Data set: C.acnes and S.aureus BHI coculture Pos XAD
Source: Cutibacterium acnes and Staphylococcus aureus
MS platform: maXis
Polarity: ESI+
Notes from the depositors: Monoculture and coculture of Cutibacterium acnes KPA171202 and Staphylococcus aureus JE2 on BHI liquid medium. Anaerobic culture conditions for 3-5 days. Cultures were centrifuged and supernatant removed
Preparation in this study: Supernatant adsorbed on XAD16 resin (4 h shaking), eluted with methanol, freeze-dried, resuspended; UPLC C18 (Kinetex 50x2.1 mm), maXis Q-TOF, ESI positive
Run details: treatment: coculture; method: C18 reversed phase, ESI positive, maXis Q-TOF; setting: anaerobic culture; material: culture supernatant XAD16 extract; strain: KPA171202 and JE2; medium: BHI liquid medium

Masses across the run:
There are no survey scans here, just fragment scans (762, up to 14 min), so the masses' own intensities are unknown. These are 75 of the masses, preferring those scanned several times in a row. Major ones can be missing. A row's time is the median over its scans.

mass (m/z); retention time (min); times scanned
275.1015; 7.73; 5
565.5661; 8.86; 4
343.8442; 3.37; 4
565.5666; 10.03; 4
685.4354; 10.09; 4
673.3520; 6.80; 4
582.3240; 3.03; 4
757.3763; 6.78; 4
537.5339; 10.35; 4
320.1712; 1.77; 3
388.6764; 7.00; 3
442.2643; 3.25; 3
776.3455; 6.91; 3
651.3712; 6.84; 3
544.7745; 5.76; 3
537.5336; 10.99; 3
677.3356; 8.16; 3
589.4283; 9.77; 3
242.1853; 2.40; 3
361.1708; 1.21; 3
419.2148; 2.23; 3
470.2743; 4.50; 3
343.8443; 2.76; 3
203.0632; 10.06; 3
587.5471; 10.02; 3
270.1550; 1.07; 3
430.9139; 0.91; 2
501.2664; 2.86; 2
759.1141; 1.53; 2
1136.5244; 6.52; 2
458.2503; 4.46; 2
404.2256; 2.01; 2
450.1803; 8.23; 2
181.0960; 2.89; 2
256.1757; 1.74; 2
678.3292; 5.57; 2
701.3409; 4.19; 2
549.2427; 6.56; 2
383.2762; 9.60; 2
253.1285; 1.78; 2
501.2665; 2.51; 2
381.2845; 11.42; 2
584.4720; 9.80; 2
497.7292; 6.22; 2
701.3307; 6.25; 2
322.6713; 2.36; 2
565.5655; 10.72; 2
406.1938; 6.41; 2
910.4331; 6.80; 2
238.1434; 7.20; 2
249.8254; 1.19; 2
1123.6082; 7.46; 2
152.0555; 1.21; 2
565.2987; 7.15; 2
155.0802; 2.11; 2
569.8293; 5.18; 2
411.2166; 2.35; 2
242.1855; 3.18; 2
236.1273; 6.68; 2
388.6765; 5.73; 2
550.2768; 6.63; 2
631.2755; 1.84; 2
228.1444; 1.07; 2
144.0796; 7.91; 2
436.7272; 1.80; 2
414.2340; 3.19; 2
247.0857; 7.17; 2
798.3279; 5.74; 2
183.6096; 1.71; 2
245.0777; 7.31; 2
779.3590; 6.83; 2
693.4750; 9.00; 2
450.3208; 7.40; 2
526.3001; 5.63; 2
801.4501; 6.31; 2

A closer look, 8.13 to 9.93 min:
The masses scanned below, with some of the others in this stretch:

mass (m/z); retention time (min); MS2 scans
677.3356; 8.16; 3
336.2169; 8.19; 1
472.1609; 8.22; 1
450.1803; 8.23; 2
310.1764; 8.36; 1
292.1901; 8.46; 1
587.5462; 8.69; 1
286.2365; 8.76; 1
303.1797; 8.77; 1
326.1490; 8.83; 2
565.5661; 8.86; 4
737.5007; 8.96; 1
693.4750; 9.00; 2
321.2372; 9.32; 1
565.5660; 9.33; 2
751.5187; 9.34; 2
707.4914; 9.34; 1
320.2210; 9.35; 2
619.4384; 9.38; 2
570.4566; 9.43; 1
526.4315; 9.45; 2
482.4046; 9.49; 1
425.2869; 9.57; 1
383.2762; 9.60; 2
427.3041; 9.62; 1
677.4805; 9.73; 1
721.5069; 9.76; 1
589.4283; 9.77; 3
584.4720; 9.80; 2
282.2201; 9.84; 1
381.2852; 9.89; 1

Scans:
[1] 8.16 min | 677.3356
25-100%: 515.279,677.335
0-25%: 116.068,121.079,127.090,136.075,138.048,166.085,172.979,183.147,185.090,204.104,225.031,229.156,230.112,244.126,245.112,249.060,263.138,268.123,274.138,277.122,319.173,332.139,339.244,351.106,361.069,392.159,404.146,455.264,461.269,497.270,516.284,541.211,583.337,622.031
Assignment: Losses from the precursor: C6H10O5 to 515.279. By mass alone: 136.075 C8H10NO+.

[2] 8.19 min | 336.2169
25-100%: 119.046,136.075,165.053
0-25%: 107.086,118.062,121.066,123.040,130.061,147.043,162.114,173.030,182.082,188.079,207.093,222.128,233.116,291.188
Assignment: [M+H]+ of C19H29NO4, probably C10:0 N-Acyl Tyrosine, CCCCCCCCCC(=O)NC(Cc1ccc(O)cc1)C(=O)O. Confidence 0.80. Class: Carboxylic acids and derivatives. A better scan would help confirm this.
Structure candidates for C19H29NO4 [M+H]+, most likely first:
  C10:0 N-Acyl Tyrosine, CCCCCCCCCC(=O)NC(Cc1ccc(O)cc1)C(=O)O, p=0.80
  other, p=0.20
Annotated peaks:
  m/z 136.075 C8H10NO+ tyrosine immonium
  m/z 147.043 C9H7O2+
  m/z 165.053 C9H9O3+ from *C(Cc1ccc(O)cc1)C(=O)O
  m/z 233.116 C14H17O3+

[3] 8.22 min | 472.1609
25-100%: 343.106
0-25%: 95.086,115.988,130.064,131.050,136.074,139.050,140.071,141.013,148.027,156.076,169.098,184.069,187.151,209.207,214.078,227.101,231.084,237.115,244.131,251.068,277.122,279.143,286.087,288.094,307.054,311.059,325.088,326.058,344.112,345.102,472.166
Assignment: By mass alone: 130.064 C9H8N+, 95.086 C7H11+.

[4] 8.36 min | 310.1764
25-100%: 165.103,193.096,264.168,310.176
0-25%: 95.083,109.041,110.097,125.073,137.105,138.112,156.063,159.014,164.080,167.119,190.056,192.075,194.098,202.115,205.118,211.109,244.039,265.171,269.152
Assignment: Ion C15H24N3O4+, likely [M+H]+ of C15H23N3O4; structure open. Confidence 0.72. Class: Carboxylic acids and derivatives. A better scan would help confirm this.
Annotated peaks:
  m/z 156.063 C7H10NO3+
  m/z 164.080 C8H10N3O+
  m/z 192.075 C9H10N3O2+
  m/z 193.096 C10H13N2O2+
  m/z 264.168 C14H22N3O2+
  m/z 310.176 C15H24N3O4+ (precursor)

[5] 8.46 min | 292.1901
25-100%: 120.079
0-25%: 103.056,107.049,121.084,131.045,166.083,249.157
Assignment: Ion C17H26NO3+, likely [M+H]+ of C17H25NO3; structure open. A better scan would help confirm this. Confidence 0.92.
Structure candidates for C17H25NO3 [M+H]+, most likely first:
  Phe-C8:0, CCCCCCCC(=O)NC(Cc1ccccc1)C(=O)O, p=0.28
  other, p=0.72
Annotated peaks:
  m/z 120.079 C8H10N+

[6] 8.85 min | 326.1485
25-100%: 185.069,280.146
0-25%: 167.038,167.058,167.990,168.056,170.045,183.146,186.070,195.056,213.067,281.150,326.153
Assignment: Ion C18H20N3O3+, likely [M+H]+ of C18H19N3O3; structure open. A better scan would help confirm this. Confidence 0.91.
Structure candidates for C18H19N3O3 [M+H]+, most likely first:
  CCC(C)C(NC(=O)c1cc2c(cn1)[nH]c1ccccc12)C(=O)O, p=0.10
  CCC(C)C(NC(=O)c1nccc2c1[nH]c1ccccc12)C(=O)O (in silico), p=0.09
  CC(C)CC(NC(=O)c1cc2c(cn1)[nH]c1ccccc12)C(=O)O, p=0.04
  other, p=0.77
Annotated peaks:
  m/z 167.058 C11H7N2+
  m/z 185.069 C11H9N2O+
  m/z 213.067 C17H9+

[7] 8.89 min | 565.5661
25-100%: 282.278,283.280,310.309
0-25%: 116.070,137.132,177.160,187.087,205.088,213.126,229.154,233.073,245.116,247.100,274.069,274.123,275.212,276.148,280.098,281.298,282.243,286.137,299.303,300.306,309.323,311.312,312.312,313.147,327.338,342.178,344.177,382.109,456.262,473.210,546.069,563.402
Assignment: Best ion formula, uncertain: C36H73N2O2+. Confidence 0.59.
Structure candidates for C36H72N2O2 [M+H]+, most likely first:
  N-[2-(hexadecanoylamino)ethyl]octadecanamide, CCCCCCCCCCCCCCCCCC(=O)NCCNC(=O)CCCCCCCCCCCCCCC, p=0.31
  N-[4-(hexadecanoylamino)butyl]hexadecanamide, CCCCCCCCCCCCCCCC(=O)NCCCCNC(=O)CCCCCCCCCCCCCCC, p=0.06
  other, p=0.63
Annotated peaks:
  m/z 116.070 C5H10NO2+
  m/z 282.278 C18H36NO+
  m/z 299.303 C18H39N2O+
  m/z 309.323 C20H41N2+
  m/z 310.309 C20H40NO+

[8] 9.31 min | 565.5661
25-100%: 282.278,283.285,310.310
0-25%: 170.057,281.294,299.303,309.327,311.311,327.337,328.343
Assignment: Likely N-[2-(hexadecanoylamino)ethyl]octadecanamide, CCCCCCCCCCCCCCCCCC(=O)NCCNC(=O)CCCCCCCCCCCCCCC or a close isomer (C36H72N2O2, [M+H]+). Confidence 0.72.
Annotated peaks:
  m/z 281.294 C18H37N2+
  m/z 282.278 C18H36NO+
  m/z 299.303 C18H39N2O+
  m/z 310.310 C20H40NO+

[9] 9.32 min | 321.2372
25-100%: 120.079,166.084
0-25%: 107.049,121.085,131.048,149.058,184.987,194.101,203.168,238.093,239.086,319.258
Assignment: Formula candidates: C15H33N2O5+ 0.70. If C15H33N2O5+: assigned ions: 194.101 C7H16NO5+, 166.084 C9H12NO2+, 149.058 C9H9O2+, 131.048 C9H7O+, 120.079 C8H10N+, 107.049 C7H7O+.

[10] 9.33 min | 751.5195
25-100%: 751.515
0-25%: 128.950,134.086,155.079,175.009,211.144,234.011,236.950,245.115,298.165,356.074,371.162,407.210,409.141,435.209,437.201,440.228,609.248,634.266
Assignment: Best ion formula, uncertain: C37H76NaO13+. This ion alone may not settle the call.

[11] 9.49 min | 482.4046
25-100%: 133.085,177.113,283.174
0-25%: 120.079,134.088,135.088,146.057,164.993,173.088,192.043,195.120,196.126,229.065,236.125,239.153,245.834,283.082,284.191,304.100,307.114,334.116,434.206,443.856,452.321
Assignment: Best ion formula, uncertain: C25H56NO7+. The call may need more than this one scan. Confidence 0.54.
Annotated peaks:
  m/z 283.174 C12H27O7+

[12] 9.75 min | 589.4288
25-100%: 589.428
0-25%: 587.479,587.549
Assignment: Best ion formula, uncertain: C30H62NaO9+. This ion alone may not settle the call.

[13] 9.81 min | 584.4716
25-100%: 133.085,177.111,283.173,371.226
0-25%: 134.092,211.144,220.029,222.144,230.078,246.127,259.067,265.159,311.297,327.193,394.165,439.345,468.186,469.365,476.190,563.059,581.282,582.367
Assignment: Tentatively CCCCCCCCCCCCCCOCCOCCOCCOCCOCCOCCOCCOCCO or a related isomer (C30H62O9, [M+NH4]+). Confidence 0.66. Class: Organooxygen compounds.
Annotated peaks:
  m/z 133.085 C6H13O3+
  m/z 177.111 C8H17O4+
  m/z 283.173 C12H27O7+
  m/z 371.226 C16H35O9+

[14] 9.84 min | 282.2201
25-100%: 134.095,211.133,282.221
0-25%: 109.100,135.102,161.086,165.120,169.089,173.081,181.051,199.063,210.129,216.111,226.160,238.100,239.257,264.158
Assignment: [M+H]+ of C20H27N; best candidate, uncertain: DBDPA, CC(C)(C)c1ccc(Nc2ccc(C(C)(C)C)cc2)cc1. A better scan would help confirm this. Confidence 0.63.
Structure candidates for C20H27N [M+H]+, most likely first:
  DBDPA, CC(C)(C)c1ccc(Nc2ccc(C(C)(C)C)cc2)cc1, p=0.63
  N-phenyl-4-(2,4,4-trimethylpentan-2-yl)aniline, CC(C)(C)CC(C)(C)c1ccc(Nc2ccccc2)cc1, p=0.17
  other, p=0.20
Annotated peaks:
  m/z 109.100 C8H13+
  m/z 134.095 C9H12N+
  m/z 211.133 C15H17N+•
  m/z 282.221 C20H28N+ (precursor)

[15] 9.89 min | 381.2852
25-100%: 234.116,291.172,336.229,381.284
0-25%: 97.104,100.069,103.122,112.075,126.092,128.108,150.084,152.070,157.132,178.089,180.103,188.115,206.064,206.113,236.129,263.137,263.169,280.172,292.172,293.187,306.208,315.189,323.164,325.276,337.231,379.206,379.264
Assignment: By mass alone: 152.070 C8H10NO2+, 103.122 C5H15N2+.

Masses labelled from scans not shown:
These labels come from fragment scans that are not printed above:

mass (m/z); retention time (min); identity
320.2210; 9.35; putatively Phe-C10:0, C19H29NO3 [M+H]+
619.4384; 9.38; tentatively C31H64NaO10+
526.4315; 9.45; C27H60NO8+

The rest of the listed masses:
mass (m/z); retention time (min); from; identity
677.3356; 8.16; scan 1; not assigned
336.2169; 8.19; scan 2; likely C10:0 N-Acyl Tyrosine, C19H29NO4 [M+H]+
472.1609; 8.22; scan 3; not assigned
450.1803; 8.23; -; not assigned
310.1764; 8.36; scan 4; probably C15H23N3O4 [M+H]+
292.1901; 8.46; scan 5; probably C17H25NO3 [M+H]+
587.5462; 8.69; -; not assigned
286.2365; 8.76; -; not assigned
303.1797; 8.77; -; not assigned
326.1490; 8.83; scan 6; probably C18H19N3O3 [M+H]+
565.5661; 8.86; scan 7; tentatively C36H73N2O2+
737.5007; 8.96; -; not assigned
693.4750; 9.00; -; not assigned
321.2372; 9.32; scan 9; not assigned
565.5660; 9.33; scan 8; likely N-[2-(hexadecanoylamino)ethyl]octadecanamide or an isomer, C36H72N2O2 [M+H]+, usually a lab contaminant
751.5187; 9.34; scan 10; tentatively C37H76NaO13+
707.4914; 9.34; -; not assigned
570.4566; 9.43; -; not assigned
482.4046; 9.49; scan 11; tentatively C25H56NO7+
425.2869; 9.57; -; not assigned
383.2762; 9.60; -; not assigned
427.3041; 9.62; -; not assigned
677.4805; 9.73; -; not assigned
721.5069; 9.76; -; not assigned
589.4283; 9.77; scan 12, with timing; probably [M+Na]+ of the molecule that gives 584.4720 (tentatively CCCCCCCCCCCCCCOCCOCCOCCOCCOCCOCCOCCOCCO or an isomer), usually a lab contaminant
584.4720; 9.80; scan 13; tentatively CCCCCCCCCCCCCCOCCOCCOCCOCCOCCOCCOCCOCCO or an isomer, C30H62O9 [M+NH4]+, usually a lab contaminant
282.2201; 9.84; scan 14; tentatively DBDPA, C20H27N [M+H]+, usually a lab contaminant
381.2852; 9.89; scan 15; not assigned

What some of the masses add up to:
- At 9.80 min, 2 masses probably come from one molecule, tentatively CCCCCCCCCCCCCCOCCOCCOCCOCCOCCOCCOCCOCCO or an isomer (C30H62O9), usually a lab contaminant: 584.4720 [M+NH4]+ and 589.4283 [M+Na]+.